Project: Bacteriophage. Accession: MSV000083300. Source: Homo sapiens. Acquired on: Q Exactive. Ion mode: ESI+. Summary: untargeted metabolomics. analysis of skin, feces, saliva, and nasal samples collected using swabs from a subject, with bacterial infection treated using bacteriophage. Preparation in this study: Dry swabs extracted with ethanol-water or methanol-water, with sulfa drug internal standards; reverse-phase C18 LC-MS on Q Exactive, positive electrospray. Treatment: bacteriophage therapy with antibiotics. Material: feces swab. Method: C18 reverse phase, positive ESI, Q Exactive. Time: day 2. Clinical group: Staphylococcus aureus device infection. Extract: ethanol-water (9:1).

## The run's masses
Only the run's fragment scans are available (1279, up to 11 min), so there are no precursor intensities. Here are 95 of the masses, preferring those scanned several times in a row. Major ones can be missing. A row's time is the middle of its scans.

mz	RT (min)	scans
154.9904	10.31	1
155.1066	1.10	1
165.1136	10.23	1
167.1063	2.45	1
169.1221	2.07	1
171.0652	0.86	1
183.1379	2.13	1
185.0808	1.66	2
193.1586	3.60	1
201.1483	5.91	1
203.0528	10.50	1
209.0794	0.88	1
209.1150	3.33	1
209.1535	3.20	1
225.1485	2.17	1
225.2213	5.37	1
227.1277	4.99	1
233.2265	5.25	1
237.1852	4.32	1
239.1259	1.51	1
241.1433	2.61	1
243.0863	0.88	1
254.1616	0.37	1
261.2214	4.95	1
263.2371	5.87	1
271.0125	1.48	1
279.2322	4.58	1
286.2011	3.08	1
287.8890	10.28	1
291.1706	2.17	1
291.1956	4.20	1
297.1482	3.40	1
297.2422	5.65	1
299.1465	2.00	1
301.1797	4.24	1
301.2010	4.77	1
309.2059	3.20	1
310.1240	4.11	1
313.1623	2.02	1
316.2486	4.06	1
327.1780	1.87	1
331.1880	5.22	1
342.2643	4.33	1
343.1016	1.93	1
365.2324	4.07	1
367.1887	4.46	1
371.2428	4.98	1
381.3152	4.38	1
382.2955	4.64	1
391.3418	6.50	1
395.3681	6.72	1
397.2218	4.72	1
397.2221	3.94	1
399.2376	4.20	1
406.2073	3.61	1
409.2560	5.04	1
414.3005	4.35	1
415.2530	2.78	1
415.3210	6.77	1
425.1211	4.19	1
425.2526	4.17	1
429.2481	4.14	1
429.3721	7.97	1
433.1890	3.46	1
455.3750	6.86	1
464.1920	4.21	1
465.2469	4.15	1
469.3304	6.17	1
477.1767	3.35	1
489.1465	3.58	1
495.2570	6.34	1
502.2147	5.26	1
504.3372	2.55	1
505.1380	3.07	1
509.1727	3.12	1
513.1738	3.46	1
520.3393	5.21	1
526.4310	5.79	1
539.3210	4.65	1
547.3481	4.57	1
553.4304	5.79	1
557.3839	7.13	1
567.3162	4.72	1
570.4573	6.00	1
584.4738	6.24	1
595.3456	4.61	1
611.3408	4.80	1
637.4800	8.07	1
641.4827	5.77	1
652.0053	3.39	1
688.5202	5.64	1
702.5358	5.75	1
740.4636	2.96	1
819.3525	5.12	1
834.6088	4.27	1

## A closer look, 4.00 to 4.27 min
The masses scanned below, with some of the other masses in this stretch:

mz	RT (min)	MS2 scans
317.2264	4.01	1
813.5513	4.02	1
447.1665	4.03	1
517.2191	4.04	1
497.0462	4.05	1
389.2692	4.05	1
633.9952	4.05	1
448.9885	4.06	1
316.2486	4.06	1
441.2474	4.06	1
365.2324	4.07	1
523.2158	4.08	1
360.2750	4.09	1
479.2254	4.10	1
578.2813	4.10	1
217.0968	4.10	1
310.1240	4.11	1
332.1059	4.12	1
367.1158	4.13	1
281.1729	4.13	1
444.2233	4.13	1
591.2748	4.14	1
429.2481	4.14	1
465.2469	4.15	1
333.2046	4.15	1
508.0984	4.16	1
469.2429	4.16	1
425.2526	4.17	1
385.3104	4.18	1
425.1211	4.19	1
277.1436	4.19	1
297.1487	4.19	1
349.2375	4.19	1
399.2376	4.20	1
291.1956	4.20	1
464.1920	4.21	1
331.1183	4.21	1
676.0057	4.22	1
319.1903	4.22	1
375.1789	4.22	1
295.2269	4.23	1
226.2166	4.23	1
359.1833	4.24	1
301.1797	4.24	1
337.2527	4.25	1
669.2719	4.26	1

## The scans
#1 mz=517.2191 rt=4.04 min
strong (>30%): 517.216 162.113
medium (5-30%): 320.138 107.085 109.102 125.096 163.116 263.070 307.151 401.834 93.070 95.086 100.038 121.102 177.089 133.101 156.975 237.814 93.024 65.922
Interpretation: Low-mass fragments fit 162.113 C7H16NO3+, 133.101 C10H13+, 125.096 C8H13O+, 121.102 C9H13+, 109.102 C8H13+, 107.085 C8H11+, 95.086 C7H11+, 93.070 C7H9+. Formula: undetermined. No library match.

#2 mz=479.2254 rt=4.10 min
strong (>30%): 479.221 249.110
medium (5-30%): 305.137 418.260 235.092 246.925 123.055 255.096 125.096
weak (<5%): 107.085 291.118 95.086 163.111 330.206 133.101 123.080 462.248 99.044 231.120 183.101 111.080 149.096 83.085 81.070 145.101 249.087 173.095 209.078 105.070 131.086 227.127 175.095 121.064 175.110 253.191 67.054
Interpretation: Low-mass fragments fit 145.101 C11H13+, 131.086 C10H11+, 123.080 C8H11O+, 111.080 C7H11O+, 107.085 C8H11+, 105.070 C8H9+, 99.044 C5H7O2+, 95.086 C7H11+, 83.085 C6H11+, 81.070 C6H9+, 67.054 C5H7+. Formula: undetermined. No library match.

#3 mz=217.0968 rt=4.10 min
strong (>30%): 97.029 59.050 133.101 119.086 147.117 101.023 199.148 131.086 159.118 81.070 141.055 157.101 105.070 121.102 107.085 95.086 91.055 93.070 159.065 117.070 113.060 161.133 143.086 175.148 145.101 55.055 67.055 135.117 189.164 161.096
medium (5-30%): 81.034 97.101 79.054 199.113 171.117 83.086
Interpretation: Low-mass fragments fit 145.101 C11H13+, 143.086 C11H11+, 133.101 C10H13+, 131.086 C10H11+, 121.102 C9H13+, 119.086 C9H11+, 117.070 C9H9+, 113.060 C6H9O2+, 107.085 C8H11+, 105.070 C8H9+, 97.101 C7H13+, 97.029 C5H5O2+, 95.086 C7H11+, 93.070 C7H9+, 91.055 C7H7+, 83.086 C6H11+, 81.070 C6H9+, 81.034 C5H5O+, 79.054 C6H7+, 67.055 C5H7+, 59.050 C3H7O+, 55.055 C4H7+. Commonly read as 91.055 (benzyl or tropylium), though other structures fit. Ranked ion formulas (unconfirmed): C12H13N2O2+ 0.21. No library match.

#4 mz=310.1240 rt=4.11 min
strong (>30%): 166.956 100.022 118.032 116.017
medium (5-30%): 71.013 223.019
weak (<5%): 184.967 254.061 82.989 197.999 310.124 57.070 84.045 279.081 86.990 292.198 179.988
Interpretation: Tentative composition C12H25NO4PS+.
Assigned peaks:
- m/z 100.022 C4H6NS+
- m/z 116.017 C4H6NOS+
- m/z 118.032 C4H8NOS+
- m/z 166.956 C3H4O4PS+
- m/z 223.019 C7H12O4PS+ (loss of C5H13N)
- m/z 254.061 C8H17NO4PS+ (loss of C4H8)
- m/z 310.124 precursor
Possible structures for C12H24NO4PS [M+H]+ (probability):
- CCCCOP(=O)(OCCCC)SC=CC(=O)NC (in silico) (0.13)
- something else (0.87)

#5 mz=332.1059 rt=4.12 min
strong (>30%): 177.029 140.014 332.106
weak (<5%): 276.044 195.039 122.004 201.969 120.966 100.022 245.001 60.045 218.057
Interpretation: Tentative composition C12H24NNaO4PS+.
Assigned peaks:
- m/z 177.029 C4H11NaO4P+
- m/z 332.106 precursor

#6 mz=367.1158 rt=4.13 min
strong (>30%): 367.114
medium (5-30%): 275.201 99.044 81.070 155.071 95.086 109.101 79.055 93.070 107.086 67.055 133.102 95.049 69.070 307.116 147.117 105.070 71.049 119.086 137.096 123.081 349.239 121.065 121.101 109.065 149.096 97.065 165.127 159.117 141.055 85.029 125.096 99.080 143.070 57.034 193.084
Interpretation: Tentative composition C19H20NaO6+. This scan alone may not settle the call.
Assigned peaks:
- m/z 57.034 C3H5O+
- m/z 67.055 C5H7+
- m/z 69.070 C5H9+
- m/z 71.049 C4H7O+
- m/z 79.055 C6H7+
- m/z 81.070 C6H9+
- m/z 85.029 C4H5O2+
- m/z 93.070 C7H9+
- m/z 95.049 C6H7O+
- m/z 95.086 C7H11+
- m/z 97.065 C6H9O+
- m/z 99.044 C5H7O2+
- m/z 99.080 C6H11O+
- m/z 105.070 C8H9+
- m/z 107.086 C8H11+
- m/z 109.065 C7H9O+
- m/z 109.101 C8H13+
- m/z 119.086 C9H11+
- m/z 121.065 C8H9O+
- m/z 121.101 C9H13+
- m/z 123.081 C8H11O+
- m/z 125.096 C8H13O+
- m/z 133.102 C10H13+
- m/z 137.096 C9H13O+
- m/z 141.055 C7H9O3+
- m/z 143.070 C7H11O3+
- m/z 147.117 C11H15+
- m/z 149.096 C10H13O+
- m/z 155.071 C8H11O3+
- m/z 159.117 C12H15+
- m/z 165.127 C11H17O+
- m/z 193.084 C9H14NaO3+
- m/z 367.114 precursor

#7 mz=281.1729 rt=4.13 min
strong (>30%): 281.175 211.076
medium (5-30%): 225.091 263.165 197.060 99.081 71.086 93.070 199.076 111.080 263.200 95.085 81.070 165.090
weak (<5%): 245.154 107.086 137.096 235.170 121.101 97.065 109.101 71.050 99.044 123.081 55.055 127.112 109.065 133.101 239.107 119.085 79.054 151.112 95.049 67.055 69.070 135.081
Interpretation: Tentative composition C16H25O4+.

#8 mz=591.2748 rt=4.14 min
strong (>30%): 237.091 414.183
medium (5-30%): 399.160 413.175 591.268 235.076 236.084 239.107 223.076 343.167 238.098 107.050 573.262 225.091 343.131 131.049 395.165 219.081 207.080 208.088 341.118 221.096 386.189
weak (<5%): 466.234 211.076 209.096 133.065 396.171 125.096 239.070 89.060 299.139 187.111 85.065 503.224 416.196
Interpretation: Ranked ion formulas (unconfirmed): C38H39O6+ 0.86. If C38H39O6+: fragments: 573.262 C38H37O5+, 413.175 C27H25O4+, 399.160 C26H23O4+, 395.165 C27H23O3+, 341.118 C23H17O3+, 239.107 C16H15O2+, 239.070 C15H11O3+, 237.091 C16H13O2+, 235.076 C16H11O2+, 225.091 C15H13O2+, 223.076 C15H11O2+, 221.096 C16H13O+, 219.081 C16H11O+, 211.076 C14H11O2+, 209.096 C15H13O+, 207.080 C15H11O+, 133.065 C9H9O+, 131.049 C9H7O+, 125.096 C8H13O+, 107.050 C7H7O+. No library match.

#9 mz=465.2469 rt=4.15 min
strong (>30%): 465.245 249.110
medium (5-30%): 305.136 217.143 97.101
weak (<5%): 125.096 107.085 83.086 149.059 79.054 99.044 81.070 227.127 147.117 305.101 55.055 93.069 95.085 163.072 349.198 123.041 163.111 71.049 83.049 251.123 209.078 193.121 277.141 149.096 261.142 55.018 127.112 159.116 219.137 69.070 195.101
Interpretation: Tentative composition C23H38NaO8+. This scan alone may not settle the call.
Assigned peaks:
- m/z 83.086 C6H11+
- m/z 97.101 C7H13+
- m/z 107.085 C8H11+
- m/z 125.096 C8H13O+
- m/z 217.143 C11H21O4+
- m/z 249.110 C12H18NaO4+
- m/z 305.136 C15H22NaO5+
- m/z 465.245 precursor

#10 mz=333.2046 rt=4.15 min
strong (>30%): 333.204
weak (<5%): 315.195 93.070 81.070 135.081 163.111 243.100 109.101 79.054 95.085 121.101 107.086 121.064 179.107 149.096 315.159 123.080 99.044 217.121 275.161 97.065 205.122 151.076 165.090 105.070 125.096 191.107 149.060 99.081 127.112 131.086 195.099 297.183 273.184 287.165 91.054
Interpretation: Tentative composition C18H30NaO4+. This scan alone may not settle the call.
Assigned peaks:
- m/z 79.054 C6H7+
- m/z 81.070 C6H9+
- m/z 91.054 C7H7+
- m/z 93.070 C7H9+
- m/z 95.085 C7H11+
- m/z 97.065 C6H9O+
- m/z 99.044 C5H7O2+
- m/z 99.081 C6H11O+
- m/z 105.070 C8H9+
- m/z 107.086 C8H11+
- m/z 109.101 C8H13+
- m/z 121.064 C8H9O+
- m/z 121.101 C9H13+
- m/z 123.080 C8H11O+
- m/z 125.096 C8H13O+
- m/z 127.112 C8H15O+
- m/z 131.086 C10H11+
- m/z 135.081 C9H11O+
- m/z 149.060 C9H9O2+
- m/z 149.096 C10H13O+
- m/z 151.076 C9H11O2+
- m/z 163.111 C11H15O+
- m/z 165.090 C10H13O2+
- m/z 179.107 C11H15O2+
- m/z 191.107 C12H15O2+
- m/z 195.099 C9H16NaO3+
- m/z 205.122 C13H17O2+
- m/z 273.184 C18H25O2+
- m/z 275.161 C15H24NaO3+ (loss of C3H6O)
- m/z 333.204 precursor

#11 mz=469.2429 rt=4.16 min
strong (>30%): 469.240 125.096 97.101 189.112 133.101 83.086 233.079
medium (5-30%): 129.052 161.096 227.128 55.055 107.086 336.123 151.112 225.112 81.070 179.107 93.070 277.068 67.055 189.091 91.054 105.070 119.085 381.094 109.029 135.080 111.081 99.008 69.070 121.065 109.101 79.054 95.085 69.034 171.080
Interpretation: Tentative composition C24H37O9+.
Assigned peaks:
- m/z 55.055 C4H7+
- m/z 67.055 C5H7+
- m/z 69.034 C4H5O+
- m/z 69.070 C5H9+
- m/z 79.054 C6H7+
- m/z 81.070 C6H9+
- m/z 83.086 C6H11+
- m/z 91.054 C7H7+
- m/z 93.070 C7H9+
- m/z 95.085 C7H11+
- m/z 97.101 C7H13+
- m/z 99.008 C4H3O3+
- m/z 105.070 C8H9+
- m/z 107.086 C8H11+
- m/z 109.029 C6H5O2+
- m/z 109.101 C8H13+
- m/z 111.081 C7H11O+
- m/z 119.085 C9H11+
- m/z 121.065 C8H9O+
- m/z 125.096 C8H13O+
- m/z 133.101 C10H13+
- m/z 135.080 C9H11O+
- m/z 151.112 C10H15O+
- m/z 161.096 C11H13O+
- m/z 171.080 C12H11O+
- m/z 179.107 C11H15O2+
- m/z 189.091 C12H13O2+
- m/z 189.112 C9H17O4+
- m/z 225.112 C12H17O4+
- m/z 227.128 C12H19O4+
- m/z 469.240 precursor

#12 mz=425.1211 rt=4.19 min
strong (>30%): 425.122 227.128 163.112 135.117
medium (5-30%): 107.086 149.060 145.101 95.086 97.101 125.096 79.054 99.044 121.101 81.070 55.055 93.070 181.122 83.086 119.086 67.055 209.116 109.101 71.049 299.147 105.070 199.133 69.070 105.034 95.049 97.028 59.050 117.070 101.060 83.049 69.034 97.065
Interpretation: Tentative composition C21H22NaO8+. This scan alone may not settle the call.
Assigned peaks:
- m/z 55.055 C4H7+
- m/z 59.050 C3H7O+
- m/z 67.055 C5H7+
- m/z 69.034 C4H5O+
- m/z 69.070 C5H9+
- m/z 71.049 C4H7O+
- m/z 79.054 C6H7+
- m/z 81.070 C6H9+
- m/z 83.049 C5H7O+
- m/z 83.086 C6H11+
- m/z 93.070 C7H9+
- m/z 95.049 C6H7O+
- m/z 95.086 C7H11+
- m/z 97.028 C5H5O2+
- m/z 97.065 C6H9O+
- m/z 97.101 C7H13+
- m/z 99.044 C5H7O2+
- m/z 101.060 C5H9O2+
- m/z 105.034 C7H5O+
- m/z 105.070 C8H9+
- m/z 107.086 C8H11+
- m/z 109.101 C8H13+
- m/z 117.070 C9H9+
- m/z 119.086 C9H11+
- m/z 121.101 C9H13+
- m/z 125.096 C8H13O+
- m/z 135.117 C10H15+
- m/z 145.101 C11H13+
- m/z 149.060 C9H9O2+
- m/z 163.112 C11H15O+
- m/z 181.122 C11H17O2+
- m/z 425.122 precursor

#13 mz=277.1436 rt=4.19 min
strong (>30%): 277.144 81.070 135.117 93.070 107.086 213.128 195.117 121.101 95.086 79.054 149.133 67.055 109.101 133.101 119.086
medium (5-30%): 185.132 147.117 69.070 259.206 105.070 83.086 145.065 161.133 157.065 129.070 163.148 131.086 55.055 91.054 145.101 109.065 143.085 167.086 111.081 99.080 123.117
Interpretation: Tentative composition C16H21O4+.
Assigned peaks:
- m/z 55.055 C4H7+
- m/z 67.055 C5H7+
- m/z 69.070 C5H9+
- m/z 79.054 C6H7+
- m/z 81.070 C6H9+
- m/z 83.086 C6H11+
- m/z 91.054 C7H7+
- m/z 93.070 C7H9+
- m/z 95.086 C7H11+
- m/z 99.080 C6H11O+
- m/z 105.070 C8H9+
- m/z 107.086 C8H11+
- m/z 109.065 C7H9O+
- m/z 109.101 C8H13+
- m/z 111.081 C7H11O+
- m/z 119.086 C9H11+
- m/z 121.101 C9H13+
- m/z 123.117 C9H15+
- m/z 129.070 C10H9+
- m/z 131.086 C10H11+
- m/z 133.101 C10H13+
- m/z 135.117 C10H15+
- m/z 143.085 C11H11+
- m/z 145.065 C10H9O+
- m/z 145.101 C11H13+
- m/z 147.117 C11H15+
- m/z 149.133 C11H17+
- m/z 157.065 C11H9O+
- m/z 161.133 C12H17+
- m/z 163.148 C12H19+
- m/z 167.086 C13H11+
- m/z 185.132 C14H17+ (loss of C2H4O4)
- m/z 195.117 C15H15+
- m/z 213.128 C15H17O+ (loss of CH2O2 + H2O)
- m/z 277.144 precursor

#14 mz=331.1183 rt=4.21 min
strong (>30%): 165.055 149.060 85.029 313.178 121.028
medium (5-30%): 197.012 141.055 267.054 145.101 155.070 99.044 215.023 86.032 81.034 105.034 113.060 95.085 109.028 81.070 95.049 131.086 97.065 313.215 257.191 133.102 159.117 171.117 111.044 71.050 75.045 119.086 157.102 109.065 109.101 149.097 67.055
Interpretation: Tentative composition C18H19O6+. This scan alone may not settle the call.
Assigned peaks:
- m/z 67.055 C5H7+
- m/z 71.050 C4H7O+
- m/z 75.045 C3H7O2+
- m/z 81.034 C5H5O+
- m/z 81.070 C6H9+
- m/z 85.029 C4H5O2+
- m/z 95.049 C6H7O+
- m/z 95.085 C7H11+
- m/z 97.065 C6H9O+
- m/z 99.044 C5H7O2+
- m/z 105.034 C7H5O+
- m/z 109.028 C6H5O2+
- m/z 109.065 C7H9O+
- m/z 109.101 C8H13+
- m/z 111.044 C6H7O2+
- m/z 113.060 C6H9O2+
- m/z 119.086 C9H11+
- m/z 121.028 C7H5O2+
- m/z 131.086 C10H11+
- m/z 133.102 C10H13+
- m/z 141.055 C7H9O3+
- m/z 145.101 C11H13+
- m/z 149.060 C9H9O2+
- m/z 149.097 C10H13O+
- m/z 155.070 C8H11O3+
- m/z 157.102 C12H13+
- m/z 159.117 C12H15+
- m/z 165.055 C9H9O3+
- m/z 171.117 C13H15+
Possible structures for C18H18O6 [M+H]+ (probability):
- O=C(OCCOCCOC(=O)c1ccc(O)cc1)c1ccccc1 (in silico) (0.06)
- O=C(OCCOCCOC(=O)c1ccccc1O)c1ccccc1 (in silico) (0.06)
- something else (0.88)

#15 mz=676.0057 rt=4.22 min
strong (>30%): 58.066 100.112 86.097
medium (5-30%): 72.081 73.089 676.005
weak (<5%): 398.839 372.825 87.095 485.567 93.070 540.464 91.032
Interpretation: Low-mass fragments fit 100.112 C6H14N+, 86.097 C5H12N+, 72.081 C4H10N+, 58.066 C3H8N+. Commonly read as 86.097 (leucine or isoleucine immonium), though other structures fit. Formula: undetermined. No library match.

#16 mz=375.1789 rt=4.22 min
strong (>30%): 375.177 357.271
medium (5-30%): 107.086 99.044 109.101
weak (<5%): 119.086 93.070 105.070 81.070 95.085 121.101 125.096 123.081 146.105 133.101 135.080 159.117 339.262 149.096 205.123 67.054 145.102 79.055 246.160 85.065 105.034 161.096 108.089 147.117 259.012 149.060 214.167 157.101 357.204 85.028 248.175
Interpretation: Tentative composition C19H28NaO6+. This scan alone may not settle the call.
Assigned peaks:
- m/z 67.054 C5H7+
- m/z 79.055 C6H7+
- m/z 81.070 C6H9+
- m/z 85.028 C4H5O2+
- m/z 85.065 C5H9O+
- m/z 93.070 C7H9+
- m/z 95.085 C7H11+
- m/z 99.044 C5H7O2+
- m/z 105.034 C7H5O+
- m/z 105.070 C8H9+
- m/z 107.086 C8H11+
- m/z 109.101 C8H13+
- m/z 119.086 C9H11+
- m/z 121.101 C9H13+
- m/z 123.081 C8H11O+
- m/z 125.096 C8H13O+
- m/z 133.101 C10H13+
- m/z 135.080 C9H11O+
- m/z 145.102 C11H13+
- m/z 147.117 C11H15+
- m/z 149.060 C9H9O2+
- m/z 149.096 C10H13O+
- m/z 157.101 C12H13+
- m/z 159.117 C12H15+
- m/z 161.096 C11H13O+
- m/z 205.123 C13H17O2+
- m/z 375.177 precursor

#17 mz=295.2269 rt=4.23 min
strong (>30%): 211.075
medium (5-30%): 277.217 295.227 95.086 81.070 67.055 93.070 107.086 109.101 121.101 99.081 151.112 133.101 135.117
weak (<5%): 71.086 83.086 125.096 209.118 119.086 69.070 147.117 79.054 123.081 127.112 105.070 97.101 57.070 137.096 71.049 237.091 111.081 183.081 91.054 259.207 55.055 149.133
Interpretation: C18H31O3+; most likely C18H30O3 as [M+H]+. No structure assigned. Much of the strong signal is not assigned to this ion.

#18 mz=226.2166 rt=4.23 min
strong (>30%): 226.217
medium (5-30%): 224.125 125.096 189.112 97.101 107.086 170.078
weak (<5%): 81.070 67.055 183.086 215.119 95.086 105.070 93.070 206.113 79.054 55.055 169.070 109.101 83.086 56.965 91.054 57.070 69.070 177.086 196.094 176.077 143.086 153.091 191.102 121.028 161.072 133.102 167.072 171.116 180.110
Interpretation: Tentative composition C14H28NO+. This spectrum alone may not be enough to confirm it.
Assigned peaks:
- m/z 55.055 C4H7+
- m/z 57.070 C4H9+
- m/z 67.055 C5H7+
- m/z 69.070 C5H9+
- m/z 79.054 C6H7+
- m/z 81.070 C6H9+
- m/z 83.086 C6H11+
- m/z 91.054 C7H7+
- m/z 93.070 C7H9+
- m/z 95.086 C7H11+
- m/z 97.101 C7H13+
- m/z 105.070 C8H9+
- m/z 107.086 C8H11+
- m/z 109.101 C8H13+
- m/z 125.096 C8H13O+
- m/z 226.217 precursor

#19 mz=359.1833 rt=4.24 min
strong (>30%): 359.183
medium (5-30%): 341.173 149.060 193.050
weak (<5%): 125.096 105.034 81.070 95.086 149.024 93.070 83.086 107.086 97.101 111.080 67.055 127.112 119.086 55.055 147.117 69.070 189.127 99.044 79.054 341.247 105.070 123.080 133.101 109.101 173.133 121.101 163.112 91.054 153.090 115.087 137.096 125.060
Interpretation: C19H28NaO5+; most likely C19H28O5 as [M+Na]+. No structure assigned.
Assigned peaks:
- m/z 55.055 C4H7+
- m/z 67.055 C5H7+
- m/z 69.070 C5H9+
- m/z 79.054 C6H7+
- m/z 81.070 C6H9+
- m/z 83.086 C6H11+
- m/z 91.054 C7H7+
- m/z 93.070 C7H9+
- m/z 95.086 C7H11+
- m/z 97.101 C7H13+
- m/z 99.044 C5H7O2+
- m/z 105.034 C7H5O+
- m/z 105.070 C8H9+
- m/z 107.086 C8H11+
- m/z 109.101 C8H13+
- m/z 111.080 C7H11O+
- m/z 119.086 C9H11+
- m/z 121.101 C9H13+
- m/z 123.080 C8H11O+
- m/z 125.060 C7H9O2+
- m/z 125.096 C8H13O+
- m/z 127.112 C8H15O+
- m/z 133.101 C10H13+
- m/z 137.096 C9H13O+
- m/z 147.117 C11H15+
- m/z 149.024 C8H5O3+
- m/z 149.060 C9H9O2+
- m/z 153.090 C9H13O2+
- m/z 163.112 C11H15O+
- m/z 173.133 C13H17+
- m/z 189.127 C13H17O+
- m/z 193.050 C10H9O4+
- m/z 341.173 C19H26NaO4+ (loss of H2O)
- m/z 359.183 precursor

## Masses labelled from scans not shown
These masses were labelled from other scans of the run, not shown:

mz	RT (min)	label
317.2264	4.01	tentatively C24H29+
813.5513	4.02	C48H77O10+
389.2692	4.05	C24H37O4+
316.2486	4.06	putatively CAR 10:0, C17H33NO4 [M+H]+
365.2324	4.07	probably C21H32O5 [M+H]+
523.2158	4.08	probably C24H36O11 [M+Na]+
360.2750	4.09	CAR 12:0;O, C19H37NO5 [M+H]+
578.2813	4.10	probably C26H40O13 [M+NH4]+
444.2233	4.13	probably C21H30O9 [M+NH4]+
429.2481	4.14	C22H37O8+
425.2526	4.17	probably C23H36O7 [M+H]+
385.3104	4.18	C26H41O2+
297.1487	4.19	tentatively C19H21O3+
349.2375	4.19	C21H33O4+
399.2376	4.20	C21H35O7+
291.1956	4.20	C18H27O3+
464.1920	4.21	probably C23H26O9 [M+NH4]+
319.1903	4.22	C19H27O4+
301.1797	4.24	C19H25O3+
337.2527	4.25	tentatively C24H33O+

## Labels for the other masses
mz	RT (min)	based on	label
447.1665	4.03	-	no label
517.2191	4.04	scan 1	no label
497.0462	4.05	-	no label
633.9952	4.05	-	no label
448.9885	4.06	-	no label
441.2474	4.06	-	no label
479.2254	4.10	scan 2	no label
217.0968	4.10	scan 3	no label
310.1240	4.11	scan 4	tentatively C12H25NO4PS+
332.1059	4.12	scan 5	tentatively C12H24NNaO4PS+
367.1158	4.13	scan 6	tentatively C19H20NaO6+
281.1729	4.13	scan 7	tentatively C16H25O4+
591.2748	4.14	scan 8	no label
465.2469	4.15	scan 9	tentatively C23H38NaO8+
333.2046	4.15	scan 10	tentatively C18H30NaO4+
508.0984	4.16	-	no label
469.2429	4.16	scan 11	tentatively C24H37O9+
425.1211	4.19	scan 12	tentatively C21H22NaO8+
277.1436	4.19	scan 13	tentatively C16H21O4+
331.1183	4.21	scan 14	tentatively C18H19O6+
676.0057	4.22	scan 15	no label
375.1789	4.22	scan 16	tentatively C19H28NaO6+
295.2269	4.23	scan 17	probably C18H30O3 [M+H]+ (the spectrum may be mixed)
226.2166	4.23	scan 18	tentatively C14H28NO+
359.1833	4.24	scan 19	probably C19H28O5 [M+Na]+
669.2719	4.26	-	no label